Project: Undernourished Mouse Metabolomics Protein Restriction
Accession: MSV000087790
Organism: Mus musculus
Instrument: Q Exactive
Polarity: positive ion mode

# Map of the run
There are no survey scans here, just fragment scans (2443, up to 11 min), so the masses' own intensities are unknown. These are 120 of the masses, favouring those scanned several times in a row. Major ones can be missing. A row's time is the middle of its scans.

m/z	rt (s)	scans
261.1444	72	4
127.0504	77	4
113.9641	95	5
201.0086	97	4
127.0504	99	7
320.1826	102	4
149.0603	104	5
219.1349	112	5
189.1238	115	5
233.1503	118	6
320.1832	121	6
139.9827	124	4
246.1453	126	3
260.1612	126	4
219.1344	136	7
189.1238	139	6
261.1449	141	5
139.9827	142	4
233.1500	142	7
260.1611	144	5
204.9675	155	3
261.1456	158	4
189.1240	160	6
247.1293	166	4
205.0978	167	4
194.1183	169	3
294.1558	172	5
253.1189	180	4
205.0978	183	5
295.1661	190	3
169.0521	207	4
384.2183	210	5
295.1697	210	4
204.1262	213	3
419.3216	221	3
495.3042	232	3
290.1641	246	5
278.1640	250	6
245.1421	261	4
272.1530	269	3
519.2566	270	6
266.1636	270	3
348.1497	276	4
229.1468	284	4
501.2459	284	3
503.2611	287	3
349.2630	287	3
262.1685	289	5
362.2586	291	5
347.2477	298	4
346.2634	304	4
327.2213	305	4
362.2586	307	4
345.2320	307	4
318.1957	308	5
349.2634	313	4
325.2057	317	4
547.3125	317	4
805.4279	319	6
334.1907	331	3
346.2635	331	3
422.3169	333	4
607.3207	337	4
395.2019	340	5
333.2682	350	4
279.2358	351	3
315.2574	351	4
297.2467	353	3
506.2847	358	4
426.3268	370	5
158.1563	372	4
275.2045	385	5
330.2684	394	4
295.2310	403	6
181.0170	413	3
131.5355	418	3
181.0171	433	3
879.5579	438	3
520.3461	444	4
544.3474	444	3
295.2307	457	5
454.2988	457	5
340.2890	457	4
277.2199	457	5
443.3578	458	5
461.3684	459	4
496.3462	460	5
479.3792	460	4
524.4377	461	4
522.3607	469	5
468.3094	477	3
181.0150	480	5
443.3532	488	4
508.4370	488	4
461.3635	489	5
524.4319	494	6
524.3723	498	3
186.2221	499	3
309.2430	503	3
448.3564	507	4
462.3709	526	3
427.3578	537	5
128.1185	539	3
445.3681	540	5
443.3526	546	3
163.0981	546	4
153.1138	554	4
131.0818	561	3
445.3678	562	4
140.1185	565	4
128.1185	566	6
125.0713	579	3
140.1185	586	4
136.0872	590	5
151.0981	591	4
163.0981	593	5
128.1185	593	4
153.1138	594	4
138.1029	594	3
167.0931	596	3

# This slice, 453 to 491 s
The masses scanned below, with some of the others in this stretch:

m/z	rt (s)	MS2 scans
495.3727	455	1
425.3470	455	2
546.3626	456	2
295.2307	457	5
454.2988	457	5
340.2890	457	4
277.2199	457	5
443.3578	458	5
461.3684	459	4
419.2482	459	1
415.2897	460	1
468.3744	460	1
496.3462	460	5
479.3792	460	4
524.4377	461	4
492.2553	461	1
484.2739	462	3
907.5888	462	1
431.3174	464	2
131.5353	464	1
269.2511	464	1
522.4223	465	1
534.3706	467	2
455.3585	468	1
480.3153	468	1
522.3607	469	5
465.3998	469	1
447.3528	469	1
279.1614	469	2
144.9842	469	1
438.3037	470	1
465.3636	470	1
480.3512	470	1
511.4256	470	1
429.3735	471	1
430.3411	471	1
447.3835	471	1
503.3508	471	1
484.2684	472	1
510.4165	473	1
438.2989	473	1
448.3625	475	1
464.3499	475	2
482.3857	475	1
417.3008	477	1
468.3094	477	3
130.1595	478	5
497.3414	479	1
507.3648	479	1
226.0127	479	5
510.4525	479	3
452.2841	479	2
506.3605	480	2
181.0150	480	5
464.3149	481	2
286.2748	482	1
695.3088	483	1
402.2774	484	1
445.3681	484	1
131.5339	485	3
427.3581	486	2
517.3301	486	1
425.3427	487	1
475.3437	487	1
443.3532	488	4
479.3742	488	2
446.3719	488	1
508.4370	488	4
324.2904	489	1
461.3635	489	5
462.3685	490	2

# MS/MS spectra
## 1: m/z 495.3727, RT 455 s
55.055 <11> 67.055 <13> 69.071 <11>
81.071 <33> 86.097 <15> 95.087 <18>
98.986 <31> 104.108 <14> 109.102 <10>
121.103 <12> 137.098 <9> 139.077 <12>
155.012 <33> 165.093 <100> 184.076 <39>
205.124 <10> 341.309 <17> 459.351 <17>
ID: Precursor loses 2 H2O to 459.351. Small ions: 95.087 C7H11+, 86.097 C5H12N+, 81.071 C6H9+, 69.071 C5H9+, 67.055 C5H7+.

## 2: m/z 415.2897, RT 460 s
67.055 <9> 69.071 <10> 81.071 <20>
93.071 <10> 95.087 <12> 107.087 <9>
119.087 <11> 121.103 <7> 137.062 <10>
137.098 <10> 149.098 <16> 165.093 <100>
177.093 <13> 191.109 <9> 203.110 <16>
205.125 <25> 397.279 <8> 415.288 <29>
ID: Small ions: 95.087 C7H11+, 81.071 C6H9+, 69.071 C5H9+, 67.055 C5H7+.

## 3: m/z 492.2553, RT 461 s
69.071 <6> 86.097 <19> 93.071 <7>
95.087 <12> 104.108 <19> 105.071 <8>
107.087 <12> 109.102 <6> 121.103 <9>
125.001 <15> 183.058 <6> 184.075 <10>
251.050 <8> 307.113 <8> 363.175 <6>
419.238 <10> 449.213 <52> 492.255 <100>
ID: Small ions: 109.102 C8H13+, 105.071 C8H9+, 93.071 C7H9+, 86.097 C5H12N+, 69.071 C5H9+.

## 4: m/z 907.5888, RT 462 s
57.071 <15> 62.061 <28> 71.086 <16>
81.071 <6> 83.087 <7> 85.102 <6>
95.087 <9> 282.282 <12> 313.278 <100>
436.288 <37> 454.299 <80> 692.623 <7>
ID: Possibly a dimer of the ion at 454.299. Small ions: 95.087 C7H11+, 83.087 C6H11+, 71.086 C5H11+, 62.061 C2H8NO+, 57.071 C4H9+.

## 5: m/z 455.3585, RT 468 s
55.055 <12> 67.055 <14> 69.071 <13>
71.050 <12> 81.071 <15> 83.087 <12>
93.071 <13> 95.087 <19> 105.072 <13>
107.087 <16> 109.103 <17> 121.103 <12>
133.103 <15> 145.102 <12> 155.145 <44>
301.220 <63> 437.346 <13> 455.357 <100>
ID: Precursor loses H2O to 437.346. Small ions: 95.087 C7H11+, 81.071 C6H9+, 71.050 C4H7O+, 69.071 C5H9+, 67.055 C5H7+.

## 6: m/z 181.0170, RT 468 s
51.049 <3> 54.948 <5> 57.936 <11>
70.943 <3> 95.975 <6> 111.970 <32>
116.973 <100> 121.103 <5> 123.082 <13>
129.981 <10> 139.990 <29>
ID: Likely inorganic or metal-containing ion. Estimated probability 0.80.

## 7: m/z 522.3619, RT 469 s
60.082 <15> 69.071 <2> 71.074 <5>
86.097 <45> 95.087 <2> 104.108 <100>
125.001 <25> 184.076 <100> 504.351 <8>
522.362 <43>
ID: Small ions: 86.097 C5H12N+, 60.082 C3H10N+.

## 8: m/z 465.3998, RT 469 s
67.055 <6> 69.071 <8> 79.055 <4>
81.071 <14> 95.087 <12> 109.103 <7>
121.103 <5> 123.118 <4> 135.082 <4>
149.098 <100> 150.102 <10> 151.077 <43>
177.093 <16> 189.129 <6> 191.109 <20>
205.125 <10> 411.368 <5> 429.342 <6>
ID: Small ions: 81.071 C6H9+, 69.071 C5H9+, 67.055 C5H7+.

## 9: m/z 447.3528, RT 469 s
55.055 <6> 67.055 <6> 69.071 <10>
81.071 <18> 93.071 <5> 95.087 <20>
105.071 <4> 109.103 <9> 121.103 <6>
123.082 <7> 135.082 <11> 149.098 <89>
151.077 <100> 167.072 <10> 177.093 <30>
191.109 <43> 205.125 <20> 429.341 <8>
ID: Small ions: 95.087 C7H11+, 81.071 C6H9+, 69.071 C5H9+, 67.055 C5H7+, 55.055 C4H7+.

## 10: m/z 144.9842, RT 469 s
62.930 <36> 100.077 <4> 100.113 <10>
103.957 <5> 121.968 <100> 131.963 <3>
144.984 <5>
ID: Likely inorganic or metal-containing ion. Estimated probability 0.80.

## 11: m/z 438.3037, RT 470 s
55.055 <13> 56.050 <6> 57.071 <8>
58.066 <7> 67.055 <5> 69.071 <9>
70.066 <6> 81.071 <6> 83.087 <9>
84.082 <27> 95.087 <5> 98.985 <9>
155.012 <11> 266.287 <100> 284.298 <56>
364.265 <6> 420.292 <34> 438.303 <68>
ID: Precursor loses H2O to 420.292. Small ions: 84.082 C5H10N+, 83.087 C6H11+, 69.071 C5H9+, 57.071 C4H9+, 55.055 C4H7+.

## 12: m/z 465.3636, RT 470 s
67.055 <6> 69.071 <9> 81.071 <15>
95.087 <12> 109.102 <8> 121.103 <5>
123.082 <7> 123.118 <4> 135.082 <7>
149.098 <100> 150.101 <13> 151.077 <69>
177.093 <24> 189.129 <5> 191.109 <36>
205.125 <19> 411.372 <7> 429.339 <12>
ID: Small ions: 95.087 C7H11+, 81.071 C6H9+, 69.071 C5H9+, 67.055 C5H7+.

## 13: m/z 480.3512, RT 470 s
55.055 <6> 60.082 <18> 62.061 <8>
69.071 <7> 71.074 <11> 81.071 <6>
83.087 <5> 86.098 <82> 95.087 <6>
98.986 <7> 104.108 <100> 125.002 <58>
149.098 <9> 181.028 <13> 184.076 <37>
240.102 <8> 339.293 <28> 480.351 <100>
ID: Small ions: 86.098 C5H12N+, 69.071 C5H9+, 62.061 C2H8NO+, 60.082 C3H10N+, 55.055 C4H7+.

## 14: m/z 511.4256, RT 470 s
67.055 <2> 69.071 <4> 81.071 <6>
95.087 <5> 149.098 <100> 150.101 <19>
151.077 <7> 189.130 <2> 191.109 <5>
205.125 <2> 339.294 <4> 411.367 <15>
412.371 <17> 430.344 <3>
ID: Small ions: 95.087 C7H11+, 81.071 C6H9+.

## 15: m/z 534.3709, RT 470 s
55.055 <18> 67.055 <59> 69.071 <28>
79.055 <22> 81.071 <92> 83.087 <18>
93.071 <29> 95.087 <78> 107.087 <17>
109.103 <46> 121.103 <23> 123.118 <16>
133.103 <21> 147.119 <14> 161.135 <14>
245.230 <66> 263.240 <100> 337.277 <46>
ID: Small ions: 83.087 C6H11+, 81.071 C6H9+, 79.055 C6H7+, 69.071 C5H9+, 67.055 C5H7+.

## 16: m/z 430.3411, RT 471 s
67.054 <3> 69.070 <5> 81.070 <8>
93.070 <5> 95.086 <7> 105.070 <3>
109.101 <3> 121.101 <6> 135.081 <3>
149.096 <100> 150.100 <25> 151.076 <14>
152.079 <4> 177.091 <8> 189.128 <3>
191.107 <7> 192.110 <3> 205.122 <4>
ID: Best ion formula, uncertain: C28H45O3+. The selected precursor is its M+1 isotope peak. Estimated probability 0.59.

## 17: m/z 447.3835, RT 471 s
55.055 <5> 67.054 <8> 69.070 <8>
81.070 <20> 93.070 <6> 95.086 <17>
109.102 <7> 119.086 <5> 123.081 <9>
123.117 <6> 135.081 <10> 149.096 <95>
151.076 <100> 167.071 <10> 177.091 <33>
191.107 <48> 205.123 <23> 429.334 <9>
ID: C29H51O3+; most likely C29H50O3 as [M+H]+. No structure assigned. Estimated probability 0.78. Class: Prenol lipids.

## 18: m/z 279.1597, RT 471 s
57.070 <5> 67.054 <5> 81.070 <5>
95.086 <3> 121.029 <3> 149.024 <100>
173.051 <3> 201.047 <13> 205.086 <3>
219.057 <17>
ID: Likely Dibutyl phthalate, CCCCOC(=O)c1ccccc1C(=O)OCCCC or a close isomer (C16H22O4, [M+H]+). Estimated probability 0.81. Class: Benzene and substituted derivatives.

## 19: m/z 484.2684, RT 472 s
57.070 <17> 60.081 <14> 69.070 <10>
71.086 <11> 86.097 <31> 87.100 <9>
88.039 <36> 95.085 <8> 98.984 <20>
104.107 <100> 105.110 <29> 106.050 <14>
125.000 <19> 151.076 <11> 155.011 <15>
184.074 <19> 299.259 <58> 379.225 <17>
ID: A weak lead: LPS 15:0, C21H42NO9P, [M+H]+. Estimated probability 0.53.

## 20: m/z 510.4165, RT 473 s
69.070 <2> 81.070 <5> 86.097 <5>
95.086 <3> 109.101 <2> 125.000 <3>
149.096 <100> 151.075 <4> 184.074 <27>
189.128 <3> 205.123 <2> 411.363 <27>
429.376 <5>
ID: Small ions: 86.097 C5H12N+. Ranked ion formulas (unconfirmed): C30H56NO5+, score 0.81.

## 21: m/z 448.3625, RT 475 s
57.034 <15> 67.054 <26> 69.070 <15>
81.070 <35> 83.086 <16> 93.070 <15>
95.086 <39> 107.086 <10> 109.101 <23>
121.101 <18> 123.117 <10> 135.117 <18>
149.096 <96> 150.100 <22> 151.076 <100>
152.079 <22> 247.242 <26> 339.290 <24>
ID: [M+NH4]+ of C24H46O6; a weak lead is Diglyceryl monooleate, CCCCCCCCC=CCCCCCCCC(=O)OCC(O)COCC(O)CO or something close to it. Estimated probability 0.52. Class: Glycerolipids.
Candidates for C24H46O6 [M+NH4]+, with the chance of each:
- 0.28 Diglyceryl monooleate, CCCCCCCCC=CCCCCCCCC(=O)OCC(O)COCC(O)CO
- 0.09 [2-(2,3-dihydroxypropoxy)-3-hydroxypropyl] octadec-9-enoate, CCCCCCCCC=CCCCCCCCC(=O)OCC(CO)OCC(O)CO
- 0.06 CCCCCCCCC=CCCCCCCCC(=O)OC(CO)COCC(O)CO
- 0.57 something else

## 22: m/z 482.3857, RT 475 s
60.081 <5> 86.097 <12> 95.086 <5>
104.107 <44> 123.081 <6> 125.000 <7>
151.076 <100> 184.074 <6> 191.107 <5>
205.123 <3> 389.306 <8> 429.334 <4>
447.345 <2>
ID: Best ion formula, uncertain: C28H52NO5+. This scan alone may not settle the call. Estimated probability 0.88.

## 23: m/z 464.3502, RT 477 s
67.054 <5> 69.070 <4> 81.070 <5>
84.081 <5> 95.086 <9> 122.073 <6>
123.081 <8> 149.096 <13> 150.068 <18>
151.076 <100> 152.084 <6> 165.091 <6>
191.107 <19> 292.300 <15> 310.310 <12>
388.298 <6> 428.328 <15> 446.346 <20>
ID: Precursor loses 2 H2O to 428.328. Best ion formula, uncertain: C24H51NO5P+. This ion alone may not settle the call. Estimated probability 0.59.

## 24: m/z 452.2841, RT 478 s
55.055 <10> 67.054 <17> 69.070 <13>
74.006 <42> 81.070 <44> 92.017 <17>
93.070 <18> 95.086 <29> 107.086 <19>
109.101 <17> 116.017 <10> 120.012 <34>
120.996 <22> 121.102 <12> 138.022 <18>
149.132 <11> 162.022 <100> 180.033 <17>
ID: [M+H]+ of C25H41NO4S; best candidate, uncertain: CC(=O)NC(CS(=O)CC=C(C)CCC=C(C)CCC=C(C)CCC=C(C)C)C(=O)O. Estimated probability 0.53.
Candidates for C25H41NO4S [M+H]+, with the chance of each:
- 0.53 CC(=O)NC(CS(=O)CC=C(C)CCC=C(C)CCC=C(C)CCC=C(C)C)C(=O)O
- 0.47 something else

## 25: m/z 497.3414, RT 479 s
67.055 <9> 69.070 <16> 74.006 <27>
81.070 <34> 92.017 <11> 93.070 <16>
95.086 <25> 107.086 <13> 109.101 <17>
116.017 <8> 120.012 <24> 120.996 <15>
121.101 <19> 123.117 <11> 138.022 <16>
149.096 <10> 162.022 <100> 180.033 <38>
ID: Small ions: 121.101 C9H13+, 109.101 C8H13+, 95.086 C7H11+, 93.070 C7H9+, 81.070 C6H9+. Ranked ion formulas (unconfirmed): C27H49N2O4S+, score 0.51.

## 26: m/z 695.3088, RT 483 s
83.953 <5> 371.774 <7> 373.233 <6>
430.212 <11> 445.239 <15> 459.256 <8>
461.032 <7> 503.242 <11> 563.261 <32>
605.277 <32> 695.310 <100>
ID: C39H43N4O8+; most likely C39H42N4O8 as [M+H]+. No structure assigned. This scan alone may not settle the call. Estimated probability 0.73.
Candidates for C39H42N4O8 [M+H]+, with the chance of each:
- 0.23 C=Cc1c(C)c2cc3[nH]c(cc4nc(cc5nc(cc1[nH]2)C(C)=C5CCC(=O)OC1OC(CO)C(O)C1O)C(CCC(=O)O)=C4C)c(C)c3C=C
- 0.03 C=Cc1c(C)c2cc3nc(cc4nc(cc5c(C=C)c(C)c(cc1[nH]2)n5C1OC(CO)C(O)C1O)C(C)=C4CCC(=O)O)C(CCC(=O)O)=C3C (in silico)
- 0.74 something else

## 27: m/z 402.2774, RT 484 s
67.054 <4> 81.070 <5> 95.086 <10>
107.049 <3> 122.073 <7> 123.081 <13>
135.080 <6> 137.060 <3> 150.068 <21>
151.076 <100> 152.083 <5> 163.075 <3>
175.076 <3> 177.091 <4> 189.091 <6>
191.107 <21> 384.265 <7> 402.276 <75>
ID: Small ions: 95.086 C7H11+. Ranked ion formulas (unconfirmed): C21H41NO4P+, score 0.56; C23H36N3O3+, score 0.11. The first would be C21H40NO4P as [M+H]+.

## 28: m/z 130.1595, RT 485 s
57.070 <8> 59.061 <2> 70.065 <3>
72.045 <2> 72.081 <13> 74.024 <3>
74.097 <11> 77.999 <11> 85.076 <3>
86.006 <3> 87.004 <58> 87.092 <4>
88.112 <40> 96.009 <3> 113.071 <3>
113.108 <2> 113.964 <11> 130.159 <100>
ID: Precursor loses C3H6 to 88.112, C4H8 to 74.097. Composition C8H20N+; not identified further. Possibly formed in the source.

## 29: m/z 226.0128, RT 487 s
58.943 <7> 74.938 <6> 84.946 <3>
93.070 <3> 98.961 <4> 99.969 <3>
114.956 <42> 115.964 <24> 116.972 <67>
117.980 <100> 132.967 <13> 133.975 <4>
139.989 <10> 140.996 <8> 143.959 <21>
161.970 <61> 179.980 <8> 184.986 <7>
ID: Likely inorganic or metal-containing ion. Estimated probability 0.80.

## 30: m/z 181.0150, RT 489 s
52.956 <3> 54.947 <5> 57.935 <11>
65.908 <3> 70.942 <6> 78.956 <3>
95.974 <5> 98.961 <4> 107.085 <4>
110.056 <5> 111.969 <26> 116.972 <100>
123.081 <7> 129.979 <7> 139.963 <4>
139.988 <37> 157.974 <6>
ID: Likely inorganic or metal-containing ion. Estimated probability 0.80.

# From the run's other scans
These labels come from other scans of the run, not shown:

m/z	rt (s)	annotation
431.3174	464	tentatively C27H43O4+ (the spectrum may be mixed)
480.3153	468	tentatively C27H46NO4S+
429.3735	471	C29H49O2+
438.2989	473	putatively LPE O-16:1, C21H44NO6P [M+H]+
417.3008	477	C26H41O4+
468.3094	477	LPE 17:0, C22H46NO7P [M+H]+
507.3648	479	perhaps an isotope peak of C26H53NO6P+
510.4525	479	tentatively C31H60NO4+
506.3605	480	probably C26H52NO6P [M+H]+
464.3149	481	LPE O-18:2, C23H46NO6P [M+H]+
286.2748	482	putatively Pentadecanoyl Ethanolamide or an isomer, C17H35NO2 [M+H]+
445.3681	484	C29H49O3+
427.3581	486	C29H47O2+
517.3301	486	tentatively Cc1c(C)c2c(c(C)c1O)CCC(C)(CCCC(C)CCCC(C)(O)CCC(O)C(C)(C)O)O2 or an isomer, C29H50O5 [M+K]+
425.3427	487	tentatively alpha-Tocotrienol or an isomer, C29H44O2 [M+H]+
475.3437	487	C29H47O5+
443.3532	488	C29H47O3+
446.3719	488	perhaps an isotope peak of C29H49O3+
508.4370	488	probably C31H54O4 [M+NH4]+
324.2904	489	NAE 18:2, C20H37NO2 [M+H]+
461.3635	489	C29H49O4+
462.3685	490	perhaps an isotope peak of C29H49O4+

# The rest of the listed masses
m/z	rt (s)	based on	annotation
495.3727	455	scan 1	no label
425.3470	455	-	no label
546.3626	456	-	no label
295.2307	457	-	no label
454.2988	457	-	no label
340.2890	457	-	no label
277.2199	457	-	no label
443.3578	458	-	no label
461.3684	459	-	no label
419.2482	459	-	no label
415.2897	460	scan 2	no label
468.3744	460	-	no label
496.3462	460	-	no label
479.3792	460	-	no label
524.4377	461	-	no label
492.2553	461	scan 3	no label
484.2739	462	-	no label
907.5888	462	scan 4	no label
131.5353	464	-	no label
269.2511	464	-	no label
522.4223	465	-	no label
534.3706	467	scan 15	no label
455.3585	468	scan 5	no label
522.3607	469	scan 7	no label
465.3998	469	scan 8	no label
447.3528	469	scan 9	no label
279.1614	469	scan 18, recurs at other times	likely Dibutyl phthalate or an isomer, C16H22O4 [M+H]+, usually a lab contaminant (perhaps background, or a peak's tail)
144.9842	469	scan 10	probably an inorganic or metal-containing ion
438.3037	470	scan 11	no label
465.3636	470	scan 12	no label
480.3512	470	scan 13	no label
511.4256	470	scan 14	no label
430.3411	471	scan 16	perhaps an isotope peak of C28H45O3+
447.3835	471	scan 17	probably C29H50O3 [M+H]+
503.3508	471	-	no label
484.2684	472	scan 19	tentatively LPS 15:0, C21H42NO9P [M+H]+
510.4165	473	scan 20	no label
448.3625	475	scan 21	tentatively Diglyceryl monooleate or an isomer, C24H46O6 [M+NH4]+
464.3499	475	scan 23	tentatively C24H51NO5P+
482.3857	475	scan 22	tentatively C28H52NO5+
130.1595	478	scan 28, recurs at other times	probably C8H20N+ (perhaps background, or a peak's tail)
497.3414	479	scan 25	no label
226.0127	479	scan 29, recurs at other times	probably an inorganic or metal-containing ion (perhaps background, or a peak's tail)
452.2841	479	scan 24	tentatively CC(=O)NC(CS(=O)CC=C(C)CCC=C(C)CCC=C(C)CCC=C(C)C)C(=O)O, C25H41NO4S [M+H]+
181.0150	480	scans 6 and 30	probably an inorganic or metal-containing ion
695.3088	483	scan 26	probably C39H42N4O8 [M+H]+
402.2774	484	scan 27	no label
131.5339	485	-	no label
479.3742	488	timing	probably [M+H]+ of the molecule that gives 517.3301 (C29H50O5)

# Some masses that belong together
- At 486 s, 2 masses probably come from one molecule, tentatively Cc1c(C)c2c(c(C)c1O)CCC(C)(CCCC(C)CCCC(C)(O)CCC(O)C(C)(C)O)O2 or an isomer (C29H50O5): 517.3301 [M+K]+ and 479.3742 [M+H]+.